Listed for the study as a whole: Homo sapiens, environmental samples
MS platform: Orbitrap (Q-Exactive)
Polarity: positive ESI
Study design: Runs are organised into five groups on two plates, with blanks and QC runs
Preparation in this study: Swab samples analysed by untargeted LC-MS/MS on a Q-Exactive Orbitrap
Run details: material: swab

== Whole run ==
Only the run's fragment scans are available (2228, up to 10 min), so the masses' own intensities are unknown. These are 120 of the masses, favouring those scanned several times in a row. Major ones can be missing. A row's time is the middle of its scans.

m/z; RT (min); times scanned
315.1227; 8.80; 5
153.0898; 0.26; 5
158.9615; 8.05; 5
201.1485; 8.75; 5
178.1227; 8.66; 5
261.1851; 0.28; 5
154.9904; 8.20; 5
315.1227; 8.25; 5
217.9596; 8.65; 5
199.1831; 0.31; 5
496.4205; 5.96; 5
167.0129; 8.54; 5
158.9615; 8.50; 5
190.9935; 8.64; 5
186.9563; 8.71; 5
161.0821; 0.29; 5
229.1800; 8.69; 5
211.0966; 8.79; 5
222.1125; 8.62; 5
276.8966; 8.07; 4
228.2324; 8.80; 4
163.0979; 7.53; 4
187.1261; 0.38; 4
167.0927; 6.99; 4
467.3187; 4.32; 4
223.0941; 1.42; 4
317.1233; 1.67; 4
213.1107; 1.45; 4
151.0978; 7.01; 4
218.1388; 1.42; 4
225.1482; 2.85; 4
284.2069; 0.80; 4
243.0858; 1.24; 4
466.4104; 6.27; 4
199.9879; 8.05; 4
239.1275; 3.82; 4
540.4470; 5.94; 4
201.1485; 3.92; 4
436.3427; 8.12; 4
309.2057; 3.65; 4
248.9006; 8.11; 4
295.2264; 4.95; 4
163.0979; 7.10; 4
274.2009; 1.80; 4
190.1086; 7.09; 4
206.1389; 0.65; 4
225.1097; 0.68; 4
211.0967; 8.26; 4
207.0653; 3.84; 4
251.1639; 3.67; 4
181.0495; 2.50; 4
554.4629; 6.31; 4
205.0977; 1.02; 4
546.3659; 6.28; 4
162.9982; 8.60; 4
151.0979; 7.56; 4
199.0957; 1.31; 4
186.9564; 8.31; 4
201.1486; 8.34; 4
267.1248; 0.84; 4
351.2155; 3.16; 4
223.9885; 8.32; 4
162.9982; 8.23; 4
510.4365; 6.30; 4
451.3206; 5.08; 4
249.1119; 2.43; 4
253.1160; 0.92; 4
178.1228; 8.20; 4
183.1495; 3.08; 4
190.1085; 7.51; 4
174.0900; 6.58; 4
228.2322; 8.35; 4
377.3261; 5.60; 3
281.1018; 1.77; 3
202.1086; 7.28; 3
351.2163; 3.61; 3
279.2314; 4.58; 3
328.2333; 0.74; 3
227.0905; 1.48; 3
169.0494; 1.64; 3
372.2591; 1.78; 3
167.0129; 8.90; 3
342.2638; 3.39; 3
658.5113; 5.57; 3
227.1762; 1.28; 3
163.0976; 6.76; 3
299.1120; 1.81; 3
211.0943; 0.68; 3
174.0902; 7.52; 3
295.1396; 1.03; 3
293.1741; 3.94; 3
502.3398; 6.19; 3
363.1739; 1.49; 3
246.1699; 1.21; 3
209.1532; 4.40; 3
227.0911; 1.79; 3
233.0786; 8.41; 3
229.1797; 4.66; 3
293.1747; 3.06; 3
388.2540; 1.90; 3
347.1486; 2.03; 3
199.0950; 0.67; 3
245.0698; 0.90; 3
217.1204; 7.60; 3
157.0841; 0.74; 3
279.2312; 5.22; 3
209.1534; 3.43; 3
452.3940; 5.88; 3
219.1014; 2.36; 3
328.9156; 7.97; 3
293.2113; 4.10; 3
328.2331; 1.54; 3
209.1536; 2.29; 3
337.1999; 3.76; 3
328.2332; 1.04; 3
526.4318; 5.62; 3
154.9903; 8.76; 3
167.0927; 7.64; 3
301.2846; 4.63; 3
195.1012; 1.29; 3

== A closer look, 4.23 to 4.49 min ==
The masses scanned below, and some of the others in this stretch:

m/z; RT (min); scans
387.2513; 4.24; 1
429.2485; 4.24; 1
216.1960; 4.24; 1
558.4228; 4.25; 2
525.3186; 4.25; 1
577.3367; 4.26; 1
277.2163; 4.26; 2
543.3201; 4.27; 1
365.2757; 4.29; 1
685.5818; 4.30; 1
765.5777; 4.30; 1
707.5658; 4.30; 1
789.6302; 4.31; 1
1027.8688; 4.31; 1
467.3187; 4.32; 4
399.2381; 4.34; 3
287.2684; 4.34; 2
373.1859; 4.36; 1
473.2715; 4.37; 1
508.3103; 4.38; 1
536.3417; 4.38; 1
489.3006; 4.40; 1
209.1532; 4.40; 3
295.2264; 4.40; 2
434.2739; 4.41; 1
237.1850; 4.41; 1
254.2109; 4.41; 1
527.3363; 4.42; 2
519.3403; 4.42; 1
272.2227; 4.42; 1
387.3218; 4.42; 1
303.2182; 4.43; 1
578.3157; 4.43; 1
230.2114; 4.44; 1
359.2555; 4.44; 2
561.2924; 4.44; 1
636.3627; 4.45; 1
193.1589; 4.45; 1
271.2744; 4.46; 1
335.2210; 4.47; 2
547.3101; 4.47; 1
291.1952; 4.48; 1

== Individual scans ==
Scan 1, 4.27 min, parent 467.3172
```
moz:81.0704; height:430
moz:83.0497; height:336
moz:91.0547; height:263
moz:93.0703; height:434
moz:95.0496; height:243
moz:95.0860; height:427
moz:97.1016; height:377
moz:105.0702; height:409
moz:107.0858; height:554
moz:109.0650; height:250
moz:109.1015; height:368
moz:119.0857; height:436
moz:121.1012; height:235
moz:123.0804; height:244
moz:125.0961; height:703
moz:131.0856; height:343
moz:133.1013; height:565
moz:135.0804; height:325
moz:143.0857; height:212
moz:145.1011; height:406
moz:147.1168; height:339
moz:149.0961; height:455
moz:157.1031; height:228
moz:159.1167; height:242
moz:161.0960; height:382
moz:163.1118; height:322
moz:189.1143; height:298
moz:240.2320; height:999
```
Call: By mass alone: 163.1118 C11H15O+, 159.1167 C12H15+, 149.0961 C10H13O+, 147.1168 C11H15+, 145.1011 C11H13+, 143.0857 C11H11+, 133.1013 C10H13+, 131.0856 C10H11+, 125.0961 C8H13O+, 121.1012 C9H13+, 119.0857 C9H11+, 109.1015 C8H13+, 109.0650 C7H9O+, 107.0858 C8H11+, 105.0702 C8H9+, 97.1016 C7H13+, 95.0860 C7H11+, 95.0496 C6H7O+, 93.0703 C7H9+, 91.0547 C7H7+, 83.0497 C5H7O+, 81.0704 C6H9+. Commonly read as 91.0547 (benzyl or tropylium), though other structures fit. Formula: undetermined. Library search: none.

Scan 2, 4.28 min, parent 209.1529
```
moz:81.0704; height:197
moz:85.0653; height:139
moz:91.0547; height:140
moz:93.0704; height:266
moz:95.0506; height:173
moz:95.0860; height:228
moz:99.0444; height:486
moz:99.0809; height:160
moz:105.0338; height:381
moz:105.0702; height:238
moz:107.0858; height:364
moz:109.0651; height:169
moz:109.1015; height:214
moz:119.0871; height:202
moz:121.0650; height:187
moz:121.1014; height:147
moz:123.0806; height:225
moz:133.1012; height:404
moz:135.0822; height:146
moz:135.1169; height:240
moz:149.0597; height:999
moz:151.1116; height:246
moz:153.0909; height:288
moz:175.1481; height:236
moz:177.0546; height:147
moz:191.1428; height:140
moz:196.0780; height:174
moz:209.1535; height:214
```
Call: C13H21O2+; most likely C13H20O2 as [M+H]+. No structure assigned. Confidence 0.82.
Candidates for C13H20O2 [M+H]+, with the chance of each:
CC(=O)C=CC12OC1(C)CCCC2(C)C: 0.06
CC1=CC(=O)CC(C)(C)C1C=CC(C)O: 0.06
other: 0.88
Peaks:
81.0704: C6H9+
85.0653: C5H9O+
91.0547: C7H7+
93.0704: C7H9+
95.0860: C7H11+
99.0444: C5H7O2+
99.0809: C6H11O+
105.0338: C7H5O+
105.0702: C8H9+
107.0858: C8H11+
109.0651: C7H9O+
109.1015: C8H13+
121.0650: C8H9O+ loss of C5H12O
121.1014: C9H13+ loss of C4H8O2
133.1012: C10H13+ loss of C3H8O2
135.1169: C10H15+ loss of C3H6O2
151.1116: C10H15O+ loss of C3H6O
153.0909: C9H13O2+ loss of C4H8
191.1428: C13H19O+ loss of H2O
209.1535: precursor

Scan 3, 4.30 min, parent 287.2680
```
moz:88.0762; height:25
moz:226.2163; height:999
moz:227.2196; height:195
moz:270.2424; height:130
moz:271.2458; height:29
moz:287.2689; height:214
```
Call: C16H35N2O2+; most likely C16H34N2O2 as [M+H]+. No structure assigned. Confidence 0.99.
Candidates for C16H34N2O2 [M+H]+, with the chance of each:
N-[2-(2-hydroxyethylamino)ethyl]dodecanamide, CCCCCCCCCCCC(=O)NCCNCCO: 0.47
N-(2-aminoethyl)-N-(2-hydroxyethyl)dodecanamide, CCCCCCCCCCCC(=O)N(CCN)CCO: 0.05
other: 0.48
Peaks:
226.2163: C14H28NO+ loss of C2H7NO
270.2424: C16H32NO2+ loss of NH3
287.2689: precursor

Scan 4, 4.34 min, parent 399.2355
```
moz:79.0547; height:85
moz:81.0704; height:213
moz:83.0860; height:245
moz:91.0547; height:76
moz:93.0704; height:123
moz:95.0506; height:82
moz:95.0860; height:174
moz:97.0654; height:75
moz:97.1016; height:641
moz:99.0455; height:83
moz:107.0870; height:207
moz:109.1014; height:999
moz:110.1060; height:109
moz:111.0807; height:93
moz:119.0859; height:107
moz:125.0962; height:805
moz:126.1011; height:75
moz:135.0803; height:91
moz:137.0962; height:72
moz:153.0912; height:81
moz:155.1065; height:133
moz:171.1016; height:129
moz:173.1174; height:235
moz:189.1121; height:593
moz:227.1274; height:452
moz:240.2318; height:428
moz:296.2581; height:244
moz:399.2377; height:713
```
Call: C21H35O7+; most likely C21H34O7 as [M+H]+. No structure assigned. Confidence 0.72.
Peaks:
79.0547: C6H7+
81.0704: C6H9+
83.0860: C6H11+
91.0547: C7H7+
93.0704: C7H9+
95.0860: C7H11+
97.0654: C6H9O+
97.1016: C7H13+
109.1014: C8H13+
111.0807: C7H11O+
119.0859: C9H11+
125.0962: C8H13O+
137.0962: C9H13O+
153.0912: C9H13O2+
155.1065: C9H15O2+
171.1016: C9H15O3+
173.1174: C9H17O3+
189.1121: C9H17O4+
227.1274: C12H19O4+
399.2377: precursor

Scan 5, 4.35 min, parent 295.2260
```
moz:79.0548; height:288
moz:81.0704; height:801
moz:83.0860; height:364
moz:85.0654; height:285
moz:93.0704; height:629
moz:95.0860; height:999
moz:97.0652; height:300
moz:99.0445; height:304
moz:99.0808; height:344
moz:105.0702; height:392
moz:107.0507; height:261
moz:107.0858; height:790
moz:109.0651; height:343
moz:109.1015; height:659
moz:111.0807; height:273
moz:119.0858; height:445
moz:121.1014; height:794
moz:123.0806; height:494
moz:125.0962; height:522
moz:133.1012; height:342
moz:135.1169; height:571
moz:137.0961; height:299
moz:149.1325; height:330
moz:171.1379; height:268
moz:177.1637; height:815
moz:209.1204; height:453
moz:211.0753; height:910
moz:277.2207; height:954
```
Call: C18H31O3+; most likely C18H30O3 as [M+H]+. No structure assigned. Confidence 0.97.
Peaks:
79.0548: C6H7+
81.0704: C6H9+
83.0860: C6H11+
85.0654: C5H9O+
93.0704: C7H9+
95.0860: C7H11+
97.0652: C6H9O+
99.0445: C5H7O2+
99.0808: C6H11O+
105.0702: C8H9+
107.0858: C8H11+
109.0651: C7H9O+
109.1015: C8H13+
111.0807: C7H11O+
119.0858: C9H11+
121.1014: C9H13+
125.0962: C8H13O+
133.1012: C10H13+
135.1169: C10H15+
137.0961: C9H13O+
149.1325: C11H17+
171.1379: C10H19O2+
177.1637: C13H21+

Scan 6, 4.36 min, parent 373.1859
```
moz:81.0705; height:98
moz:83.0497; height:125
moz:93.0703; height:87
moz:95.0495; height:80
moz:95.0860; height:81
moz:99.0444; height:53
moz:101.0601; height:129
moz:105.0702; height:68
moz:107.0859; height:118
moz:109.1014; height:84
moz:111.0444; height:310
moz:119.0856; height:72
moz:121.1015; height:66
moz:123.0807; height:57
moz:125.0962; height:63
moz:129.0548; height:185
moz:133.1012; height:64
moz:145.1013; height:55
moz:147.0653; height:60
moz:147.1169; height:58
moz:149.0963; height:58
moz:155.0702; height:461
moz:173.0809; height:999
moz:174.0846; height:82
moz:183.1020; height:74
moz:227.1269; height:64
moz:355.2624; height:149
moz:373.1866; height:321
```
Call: C18H29O8+; most likely C18H28O8 as [M+H]+. No structure assigned. Confidence 0.80.
Candidates for C18H28O8 [M+H]+, with the chance of each:
O=C1CCCCC(=O)OCCOC(=O)CCCCC(=O)OCCCCO1 (in silico): 0.12
O=C1CCCCC(=O)OCCCCOC(=O)CCC(=O)OCCCCO1 (in silico): 0.03
other: 0.85
Peaks:
81.0705: C6H9+
83.0497: C5H7O+
93.0703: C7H9+
95.0495: C6H7O+
95.0860: C7H11+
99.0444: C5H7O2+
101.0601: C5H9O2+
105.0702: C8H9+
107.0859: C8H11+
109.1014: C8H13+
111.0444: C6H7O2+
119.0856: C9H11+
121.1015: C9H13+
125.0962: C8H13O+
129.0548: C6H9O3+
133.1012: C10H13+
145.1013: C11H13+
147.0653: C6H11O4+
147.1169: C11H15+
149.0963: C10H13O+
155.0702: C8H11O3+
173.0809: C8H13O4+
183.1020: C10H15O3+
373.1866: precursor

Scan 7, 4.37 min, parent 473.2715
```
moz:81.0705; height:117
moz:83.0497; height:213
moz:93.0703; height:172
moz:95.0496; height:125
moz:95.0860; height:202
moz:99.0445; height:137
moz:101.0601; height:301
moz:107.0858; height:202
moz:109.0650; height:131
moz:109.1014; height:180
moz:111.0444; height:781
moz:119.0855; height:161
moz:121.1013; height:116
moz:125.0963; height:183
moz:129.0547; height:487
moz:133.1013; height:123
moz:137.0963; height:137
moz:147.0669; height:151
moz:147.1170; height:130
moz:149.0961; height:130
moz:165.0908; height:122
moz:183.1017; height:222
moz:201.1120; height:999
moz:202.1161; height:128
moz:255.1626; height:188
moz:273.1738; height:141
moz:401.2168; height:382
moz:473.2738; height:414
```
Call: Best ion formula, uncertain: C24H41O9+. Confidence 0.67.
Peaks:
81.0705: C6H9+
83.0497: C5H7O+
93.0703: C7H9+
95.0496: C6H7O+
95.0860: C7H11+
99.0445: C5H7O2+
101.0601: C5H9O2+
107.0858: C8H11+
109.0650: C7H9O+
109.1014: C8H13+
111.0444: C6H7O2+
119.0855: C9H11+
121.1013: C9H13+
125.0963: C8H13O+
129.0547: C6H9O3+
133.1013: C10H13+
137.0963: C9H13O+
147.1170: C11H15+
149.0961: C10H13O+
165.0908: C10H13O2+
183.1017: C10H15O3+
201.1120: C10H17O4+
401.2168: C20H33O8+ loss of C4H8O
473.2738: precursor

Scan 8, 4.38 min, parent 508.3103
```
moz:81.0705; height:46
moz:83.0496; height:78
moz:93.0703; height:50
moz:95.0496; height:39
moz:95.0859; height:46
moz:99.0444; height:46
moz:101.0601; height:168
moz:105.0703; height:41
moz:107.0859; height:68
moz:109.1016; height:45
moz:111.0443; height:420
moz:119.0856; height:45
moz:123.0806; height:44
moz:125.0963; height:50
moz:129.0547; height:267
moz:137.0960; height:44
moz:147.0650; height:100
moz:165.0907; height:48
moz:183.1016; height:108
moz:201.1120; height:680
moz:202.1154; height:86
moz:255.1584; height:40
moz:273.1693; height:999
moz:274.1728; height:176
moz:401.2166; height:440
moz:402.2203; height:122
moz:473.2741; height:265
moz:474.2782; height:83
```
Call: C24H46NO10+; most likely C24H42O10 as [M+NH4]+. No structure assigned. Confidence 0.96.
Candidates for C24H42O10 [M+NH4]+, with the chance of each:
O=C(CCCCC(=O)OCCCCOC(=O)CCCCC(=O)OCCCCO)OCCCCO: 0.40
other: 0.60
Peaks:
81.0705: C6H9+
83.0496: C5H7O+
93.0703: C7H9+
95.0859: C7H11+
99.0444: C5H7O2+
101.0601: C5H9O2+
105.0703: C8H9+
107.0859: C8H11+
109.1016: C8H13+
111.0443: C6H7O2+
119.0856: C9H11+
125.0963: C8H13O+
129.0547: C6H9O3+
137.0960: C9H13O+
147.0650: C6H11O4+
165.0907: C10H13O2+
183.1016: C10H15O3+
201.1120: C10H17O4+
255.1584: C14H23O4+
273.1693: C14H25O5+
473.2741: C24H41O9+ loss of H2O + NH3

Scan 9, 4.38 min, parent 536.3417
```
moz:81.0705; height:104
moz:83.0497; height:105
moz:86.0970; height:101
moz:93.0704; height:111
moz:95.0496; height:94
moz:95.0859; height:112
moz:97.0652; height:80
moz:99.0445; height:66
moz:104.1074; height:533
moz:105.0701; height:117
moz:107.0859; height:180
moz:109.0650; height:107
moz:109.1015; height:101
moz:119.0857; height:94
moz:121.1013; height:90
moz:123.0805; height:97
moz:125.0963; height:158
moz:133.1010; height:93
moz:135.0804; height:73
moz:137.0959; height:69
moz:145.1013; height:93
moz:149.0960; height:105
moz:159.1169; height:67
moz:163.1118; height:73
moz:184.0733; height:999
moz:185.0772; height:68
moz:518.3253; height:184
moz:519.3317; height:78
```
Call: By mass alone: 163.1118 C11H15O+, 159.1169 C12H15+, 145.1013 C11H13+, 133.1010 C10H13+, 125.0963 C8H13O+, 121.1013 C9H13+, 119.0857 C9H11+, 109.1015 C8H13+, 109.0650 C7H9O+, 107.0859 C8H11+, 105.0701 C8H9+, 104.1074 C5H14NO+, 99.0445 C5H7O2+, 97.0652 C6H9O+, 95.0859 C7H11+, 95.0496 C6H7O+, 93.0704 C7H9+, 86.0970 C5H12N+, 83.0497 C5H7O+, 81.0705 C6H9+. Commonly read as 104.1074 (choline), though other structures fit. Formula: undetermined. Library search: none.

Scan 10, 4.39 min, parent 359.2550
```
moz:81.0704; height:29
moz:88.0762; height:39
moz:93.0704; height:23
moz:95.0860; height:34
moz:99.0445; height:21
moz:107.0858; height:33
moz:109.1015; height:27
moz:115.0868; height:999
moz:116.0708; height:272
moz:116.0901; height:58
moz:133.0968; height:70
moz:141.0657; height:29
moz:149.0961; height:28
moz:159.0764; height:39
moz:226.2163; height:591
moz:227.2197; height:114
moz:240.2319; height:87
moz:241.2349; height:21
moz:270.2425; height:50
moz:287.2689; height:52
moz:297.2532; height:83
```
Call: By mass alone: 133.0968 C5H13N2O2+, 116.0708 C5H10NO2+, 115.0868 C5H11N2O+. Candidate ion formulas, none certain: C18H35N2O5+ 0.12. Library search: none.

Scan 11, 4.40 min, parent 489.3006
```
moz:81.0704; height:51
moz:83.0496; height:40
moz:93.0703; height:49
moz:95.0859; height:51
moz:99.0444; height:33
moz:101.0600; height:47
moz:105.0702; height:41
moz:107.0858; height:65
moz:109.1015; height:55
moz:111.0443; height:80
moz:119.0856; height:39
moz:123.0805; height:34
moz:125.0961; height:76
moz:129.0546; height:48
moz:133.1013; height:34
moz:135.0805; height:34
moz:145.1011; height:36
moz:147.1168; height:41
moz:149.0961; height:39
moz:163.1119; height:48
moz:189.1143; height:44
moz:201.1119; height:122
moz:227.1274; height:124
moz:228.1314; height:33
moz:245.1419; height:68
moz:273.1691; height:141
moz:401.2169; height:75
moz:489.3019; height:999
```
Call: By mass alone: 163.1119 C11H15O+, 149.0961 C10H13O+, 147.1168 C11H15+, 145.1011 C11H13+, 133.1013 C10H13+, 129.0546 C6H9O3+, 125.0961 C8H13O+, 119.0856 C9H11+, 111.0443 C6H7O2+, 109.1015 C8H13+, 107.0858 C8H11+, 105.0702 C8H9+, 101.0600 C5H9O2+, 99.0444 C5H7O2+, 95.0859 C7H11+, 93.0703 C7H9+, 83.0496 C5H7O+, 81.0704 C6H9+. Formula: undetermined. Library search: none.

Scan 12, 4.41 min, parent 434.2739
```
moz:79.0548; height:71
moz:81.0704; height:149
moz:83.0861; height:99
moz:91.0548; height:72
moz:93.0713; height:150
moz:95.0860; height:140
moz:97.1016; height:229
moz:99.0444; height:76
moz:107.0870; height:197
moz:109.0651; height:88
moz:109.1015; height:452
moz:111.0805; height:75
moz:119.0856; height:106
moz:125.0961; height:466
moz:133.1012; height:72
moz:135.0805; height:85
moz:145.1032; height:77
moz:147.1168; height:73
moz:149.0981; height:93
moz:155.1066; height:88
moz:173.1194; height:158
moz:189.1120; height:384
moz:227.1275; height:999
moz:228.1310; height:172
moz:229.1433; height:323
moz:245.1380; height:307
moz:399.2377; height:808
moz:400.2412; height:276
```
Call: C21H40NO8+; most likely C21H36O8 as [M+NH4]+. No structure assigned. Confidence 0.98.
Peaks:
79.0548: C6H7+
81.0704: C6H9+
83.0861: C6H11+
91.0548: C7H7+
95.0860: C7H11+
97.1016: C7H13+
99.0444: C5H7O2+
109.0651: C7H9O+
109.1015: C8H13+
111.0805: C7H11O+
119.0856: C9H11+
125.0961: C8H13O+
133.1012: C10H13+
147.1168: C11H15+
155.1066: C9H15O2+
173.1194: C12H15N+•
189.1120: C9H17O4+
227.1275: C12H19O4+
229.1433: C12H21O4+
245.1380: C12H21O5+
399.2377: C21H35O7+ loss of H2O + NH3

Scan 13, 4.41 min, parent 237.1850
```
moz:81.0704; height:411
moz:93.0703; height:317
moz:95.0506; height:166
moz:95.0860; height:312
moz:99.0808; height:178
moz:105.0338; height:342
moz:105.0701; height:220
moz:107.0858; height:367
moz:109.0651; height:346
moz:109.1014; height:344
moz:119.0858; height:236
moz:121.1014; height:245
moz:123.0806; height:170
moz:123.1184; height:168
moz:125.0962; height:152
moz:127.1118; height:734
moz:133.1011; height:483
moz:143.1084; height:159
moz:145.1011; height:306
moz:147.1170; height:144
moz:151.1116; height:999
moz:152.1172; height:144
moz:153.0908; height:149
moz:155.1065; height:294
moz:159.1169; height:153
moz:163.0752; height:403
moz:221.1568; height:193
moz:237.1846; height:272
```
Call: Ion formula C15H25O2+; adduct and structure open. Confidence 1.00.
Peaks:
81.0704: C6H9+
93.0703: C7H9+
95.0860: C7H11+
99.0808: C6H11O+
105.0338: C7H5O+
105.0701: C8H9+
107.0858: C8H11+
109.0651: C7H9O+
109.1014: C8H13+
119.0858: C9H11+
121.1014: C9H13+
125.0962: C8H13O+
127.1118: C8H15O+
133.1011: C10H13+
147.1170: C11H15+ loss of C4H10O2
151.1116: C10H15O+ loss of C5H10O
153.0908: C9H13O2+ loss of C6H12
155.1065: C9H15O2+ loss of C6H10
159.1169: C12H15+
237.1846: precursor

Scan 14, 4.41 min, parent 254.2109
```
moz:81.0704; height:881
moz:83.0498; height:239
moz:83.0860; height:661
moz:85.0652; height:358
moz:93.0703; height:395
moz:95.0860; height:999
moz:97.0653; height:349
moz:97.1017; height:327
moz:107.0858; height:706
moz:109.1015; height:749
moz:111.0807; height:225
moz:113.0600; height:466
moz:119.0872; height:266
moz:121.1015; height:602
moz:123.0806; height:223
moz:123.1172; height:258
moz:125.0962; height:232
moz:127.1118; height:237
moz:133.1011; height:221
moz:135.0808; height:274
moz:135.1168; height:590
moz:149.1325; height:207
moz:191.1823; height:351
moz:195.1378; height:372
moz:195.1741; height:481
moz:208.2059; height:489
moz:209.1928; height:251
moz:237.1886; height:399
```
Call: Precursor loses CH2O2 to 208.2059, C3H9N to 195.1378. Candidate ion formulas, none certain: C15H28NO2+ 0.84. Top candidate: [M+H]+ of C15H27NO2. Under C15H28NO2+: assigned product ions: 208.2059 C14H26N+, 195.1741 C13H23O+, 195.1378 C12H19O2+, 149.1325 C11H17+, 135.1168 C10H15+, 133.1011 C10H13+, 127.1118 C8H15O+, 125.0962 C8H13O+, 123.1172 C9H15+, 121.1015 C9H13+, 113.0600 C6H9O2+, 111.0807 C7H11O+, 109.1015 C8H13+, 107.0858 C8H11+, 97.1017 C7H13+, 97.0653 C6H9O+, 95.0860 C7H11+, 93.0703 C7H9+, 85.0652 C5H9O+, 83.0860 C6H11+, 83.0498 C5H7O+, 81.0704 C6H9+. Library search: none.

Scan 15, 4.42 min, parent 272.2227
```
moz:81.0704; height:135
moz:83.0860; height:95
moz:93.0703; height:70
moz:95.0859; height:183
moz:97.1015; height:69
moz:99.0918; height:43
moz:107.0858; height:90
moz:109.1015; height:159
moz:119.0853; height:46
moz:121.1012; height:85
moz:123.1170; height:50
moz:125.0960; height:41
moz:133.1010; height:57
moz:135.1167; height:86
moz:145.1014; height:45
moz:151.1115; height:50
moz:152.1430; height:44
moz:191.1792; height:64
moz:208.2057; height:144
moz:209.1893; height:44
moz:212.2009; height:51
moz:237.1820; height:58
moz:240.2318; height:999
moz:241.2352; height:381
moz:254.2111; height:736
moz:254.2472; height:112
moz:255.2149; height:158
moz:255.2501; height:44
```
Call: C15H30NO3+; most likely C15H29NO3 as [M+H]+. No structure assigned.

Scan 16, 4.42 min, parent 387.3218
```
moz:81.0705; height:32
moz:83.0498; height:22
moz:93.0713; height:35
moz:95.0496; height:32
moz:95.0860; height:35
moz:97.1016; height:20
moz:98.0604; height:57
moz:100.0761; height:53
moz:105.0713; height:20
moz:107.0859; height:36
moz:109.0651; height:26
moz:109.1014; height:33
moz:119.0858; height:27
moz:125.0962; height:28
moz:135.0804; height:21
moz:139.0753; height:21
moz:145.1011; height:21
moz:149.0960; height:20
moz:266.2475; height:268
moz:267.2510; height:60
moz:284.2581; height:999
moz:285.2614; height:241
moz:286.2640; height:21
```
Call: C21H43N2O4+; most likely C21H42N2O4 as [M+H]+. No structure assigned. Confidence 0.80. Likely class: Carboxylic acids and derivatives.
Candidates for C21H42N2O4 [M+H]+, with the chance of each:
CCCCCCCCCCCC(O)CC(=O)NCCC[N+](C)(C)CC(=O)[O-] (in silico): 0.07
C[N+](C)(CCCNC(=O)CCCCCCCCCCCCCO)CC(=O)[O-] (in silico): 0.03
other: 0.90
Peaks:
98.0604: C5H8NO+
100.0761: C5H10NO+
266.2475: C17H32NO+
284.2581: C17H34NO2+

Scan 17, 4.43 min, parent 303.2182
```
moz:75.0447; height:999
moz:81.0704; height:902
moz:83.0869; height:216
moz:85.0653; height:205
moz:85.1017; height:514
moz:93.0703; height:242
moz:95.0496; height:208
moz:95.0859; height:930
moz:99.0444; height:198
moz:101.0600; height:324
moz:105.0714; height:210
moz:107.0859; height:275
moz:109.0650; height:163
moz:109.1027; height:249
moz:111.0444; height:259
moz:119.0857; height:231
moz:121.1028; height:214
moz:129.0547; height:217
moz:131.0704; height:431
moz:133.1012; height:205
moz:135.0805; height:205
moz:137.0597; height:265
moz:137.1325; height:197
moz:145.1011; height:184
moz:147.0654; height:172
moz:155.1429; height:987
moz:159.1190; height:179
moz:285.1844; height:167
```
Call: Best ion formula, uncertain: C16H31O5+. Confidence 0.63.
Peaks:
75.0447: C3H7O2+
81.0704: C6H9+
85.0653: C5H9O+
85.1017: C6H13+
93.0703: C7H9+
95.0496: C6H7O+
95.0859: C7H11+
99.0444: C5H7O2+
101.0600: C5H9O2+
107.0859: C8H11+
109.0650: C7H9O+
111.0444: C6H7O2+
119.0857: C9H11+
129.0547: C6H9O3+
131.0704: C6H11O3+
133.1012: C10H13+
137.0597: C8H9O2+
137.1325: C10H17+
145.1011: C11H13+
147.0654: C6H11O4+
155.1429: C10H19O+

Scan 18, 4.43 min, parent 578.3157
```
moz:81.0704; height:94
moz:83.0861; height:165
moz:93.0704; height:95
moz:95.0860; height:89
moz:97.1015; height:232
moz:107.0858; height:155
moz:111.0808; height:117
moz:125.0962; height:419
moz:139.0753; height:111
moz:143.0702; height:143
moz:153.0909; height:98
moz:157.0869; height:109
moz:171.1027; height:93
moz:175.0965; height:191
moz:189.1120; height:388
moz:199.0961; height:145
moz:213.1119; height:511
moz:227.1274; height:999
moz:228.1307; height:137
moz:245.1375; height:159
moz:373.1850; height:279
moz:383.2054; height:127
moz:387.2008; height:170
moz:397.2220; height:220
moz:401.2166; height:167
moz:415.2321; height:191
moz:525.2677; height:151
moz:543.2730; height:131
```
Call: Best ion formula, uncertain: C27H48NO12+.
Peaks:
81.0704: C6H9+
83.0861: C6H11+
93.0704: C7H9+
95.0860: C7H11+
97.1015: C7H13+
107.0858: C8H11+
111.0808: C7H11O+
125.0962: C8H13O+
139.0753: C8H11O2+
143.0702: C7H11O3+
153.0909: C9H13O2+
157.0869: C8H13O3+
171.1027: C9H15O3+
175.0965: C8H15O4+
189.1120: C9H17O4+
199.0961: C10H15O4+
213.1119: C11H17O4+
227.1274: C12H19O4+
245.1375: C12H21O5+
373.1850: C18H29O8+
383.2054: C20H31O7+
387.2008: C19H31O8+
397.2220: C21H33O7+
401.2166: C20H33O8+
415.2321: C21H35O8+
525.2677: C27H41O10+ loss of 2 H2O + NH3

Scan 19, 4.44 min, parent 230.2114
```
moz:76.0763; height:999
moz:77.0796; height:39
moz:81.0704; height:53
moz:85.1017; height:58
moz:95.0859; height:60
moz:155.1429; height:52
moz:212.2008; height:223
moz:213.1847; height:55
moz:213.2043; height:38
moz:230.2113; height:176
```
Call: Tentatively N-(2-hydroxypropyl)decanamide, CCCCCCCCCC(=O)NCC(C)O (C13H27NO2, [M+H]+). Confidence 0.52. Likely class: Fatty Acyls.
Candidates for C13H27NO2 [M+H]+, with the chance of each:
N-(2-hydroxypropyl)decanamide, CCCCCCCCCC(=O)NCC(C)O: 0.52
other: 0.48
Peaks:
76.0763: C3H10NO+
81.0704: C6H9+
85.1017: C6H13+
95.0859: C7H11+
155.1429: C10H19O+ loss of C3H9NO
212.2008: C13H26NO+ loss of H2O
213.1847: C13H25O2+ loss of NH3
230.2113: precursor

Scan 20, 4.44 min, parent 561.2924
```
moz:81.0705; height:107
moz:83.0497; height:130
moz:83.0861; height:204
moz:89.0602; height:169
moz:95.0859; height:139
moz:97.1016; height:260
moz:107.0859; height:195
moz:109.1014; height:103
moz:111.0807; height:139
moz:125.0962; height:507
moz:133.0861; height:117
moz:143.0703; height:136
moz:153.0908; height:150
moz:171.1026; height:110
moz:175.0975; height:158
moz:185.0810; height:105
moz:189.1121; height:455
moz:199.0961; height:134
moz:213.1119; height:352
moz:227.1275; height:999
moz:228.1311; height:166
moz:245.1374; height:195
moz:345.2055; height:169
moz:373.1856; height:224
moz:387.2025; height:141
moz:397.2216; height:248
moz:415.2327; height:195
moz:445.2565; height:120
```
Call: Best ion formula, uncertain: C27H45O12+.
Peaks:
81.0705: C6H9+
83.0497: C5H7O+
83.0861: C6H11+
89.0602: C4H9O2+
95.0859: C7H11+
97.1016: C7H13+
107.0859: C8H11+
109.1014: C8H13+
111.0807: C7H11O+
125.0962: C8H13O+
133.0861: C6H13O3+
143.0703: C7H11O3+
153.0908: C9H13O2+
171.1026: C9H15O3+
175.0975: C8H15O4+
185.0810: C9H13O4+
189.1121: C9H17O4+
199.0961: C10H15O4+
213.1119: C11H17O4+
227.1275: C12H19O4+
373.1856: C18H29O8+
387.2025: C19H31O8+
397.2216: C21H33O7+
415.2327: C21H35O8+

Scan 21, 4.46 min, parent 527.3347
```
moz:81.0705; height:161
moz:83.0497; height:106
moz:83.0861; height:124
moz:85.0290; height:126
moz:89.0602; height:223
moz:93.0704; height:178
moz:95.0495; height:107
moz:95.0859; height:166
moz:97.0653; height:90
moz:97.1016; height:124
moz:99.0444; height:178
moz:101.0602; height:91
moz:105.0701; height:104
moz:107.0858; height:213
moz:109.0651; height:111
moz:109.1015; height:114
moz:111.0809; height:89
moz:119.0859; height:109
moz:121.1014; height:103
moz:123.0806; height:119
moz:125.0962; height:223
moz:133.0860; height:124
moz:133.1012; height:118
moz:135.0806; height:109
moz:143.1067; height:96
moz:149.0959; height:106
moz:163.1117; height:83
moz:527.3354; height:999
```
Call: C30H48NaO6+; most likely C30H48O6 as [M+Na]+. No structure assigned. A better scan would help confirm this. Confidence 0.90.
Peaks:
81.0705: C6H9+
83.0497: C5H7O+
83.0861: C6H11+
85.0290: C4H5O2+
93.0704: C7H9+
95.0495: C6H7O+
95.0859: C7H11+
97.0653: C6H9O+
97.1016: C7H13+
99.0444: C5H7O2+
101.0602: C5H9O2+
105.0701: C8H9+
107.0858: C8H11+
109.0651: C7H9O+
109.1015: C8H13+
111.0809: C7H11O+
119.0859: C9H11+
121.1014: C9H13+
125.0962: C8H13O+
133.1012: C10H13+
143.1067: C8H15O2+
149.0959: C10H13O+
163.1117: C11H15O+
527.3354: precursor

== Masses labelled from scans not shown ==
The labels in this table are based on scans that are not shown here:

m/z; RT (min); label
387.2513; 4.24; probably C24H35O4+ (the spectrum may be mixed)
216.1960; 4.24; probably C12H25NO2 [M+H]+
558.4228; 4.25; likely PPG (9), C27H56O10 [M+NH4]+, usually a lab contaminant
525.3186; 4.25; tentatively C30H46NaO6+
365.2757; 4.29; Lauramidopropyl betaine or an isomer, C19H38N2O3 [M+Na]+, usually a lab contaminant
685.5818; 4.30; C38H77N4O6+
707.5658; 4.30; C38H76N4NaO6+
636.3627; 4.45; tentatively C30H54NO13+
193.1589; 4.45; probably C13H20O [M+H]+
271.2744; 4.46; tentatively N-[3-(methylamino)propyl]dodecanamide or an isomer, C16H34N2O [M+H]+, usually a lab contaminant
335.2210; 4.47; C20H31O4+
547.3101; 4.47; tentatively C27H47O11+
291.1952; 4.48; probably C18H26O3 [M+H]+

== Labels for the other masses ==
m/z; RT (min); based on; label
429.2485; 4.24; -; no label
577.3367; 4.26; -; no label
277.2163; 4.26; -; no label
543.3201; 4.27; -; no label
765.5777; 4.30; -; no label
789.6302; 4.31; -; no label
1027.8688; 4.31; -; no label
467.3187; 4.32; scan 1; no label
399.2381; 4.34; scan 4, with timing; probably [M+H-H2O]+ of the molecule that gives 434.2739 (C21H36O8)
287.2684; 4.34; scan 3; probably C16H34N2O2 [M+H]+
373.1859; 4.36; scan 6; probably C18H28O8 [M+H]+
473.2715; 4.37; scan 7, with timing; probably [M+H-H2O]+ of the molecule that gives 508.3103 (C24H42O10)
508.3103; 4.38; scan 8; probably C24H42O10 [M+NH4]+
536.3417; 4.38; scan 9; no label
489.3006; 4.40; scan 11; no label
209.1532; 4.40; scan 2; probably C13H20O2 [M+H]+
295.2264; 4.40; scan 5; probably C18H30O3 [M+H]+
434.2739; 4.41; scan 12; probably C21H36O8 [M+NH4]+
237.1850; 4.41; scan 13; C15H25O2+
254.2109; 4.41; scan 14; no label
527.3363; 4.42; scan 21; probably C30H48O6 [M+Na]+
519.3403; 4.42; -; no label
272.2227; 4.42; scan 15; probably C15H29NO3 [M+H]+
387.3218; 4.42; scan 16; probably C21H42N2O4 [M+H]+
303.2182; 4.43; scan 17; tentatively C16H31O5+
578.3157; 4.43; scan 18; tentatively C27H48NO12+
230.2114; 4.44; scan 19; tentatively N-(2-hydroxypropyl)decanamide, C13H27NO2 [M+H]+
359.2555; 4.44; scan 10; no label
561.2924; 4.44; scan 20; tentatively C27H45O12+

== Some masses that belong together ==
- At 4.38 min, 2 masses probably come from one molecule, C24H42O10: 508.3103 [M+NH4]+ and 473.2715 [M+H-H2O]+.
- At 4.41 min, 2 masses probably come from one molecule, C21H36O8: 434.2739 [M+NH4]+ and 399.2381 [M+H-H2O]+.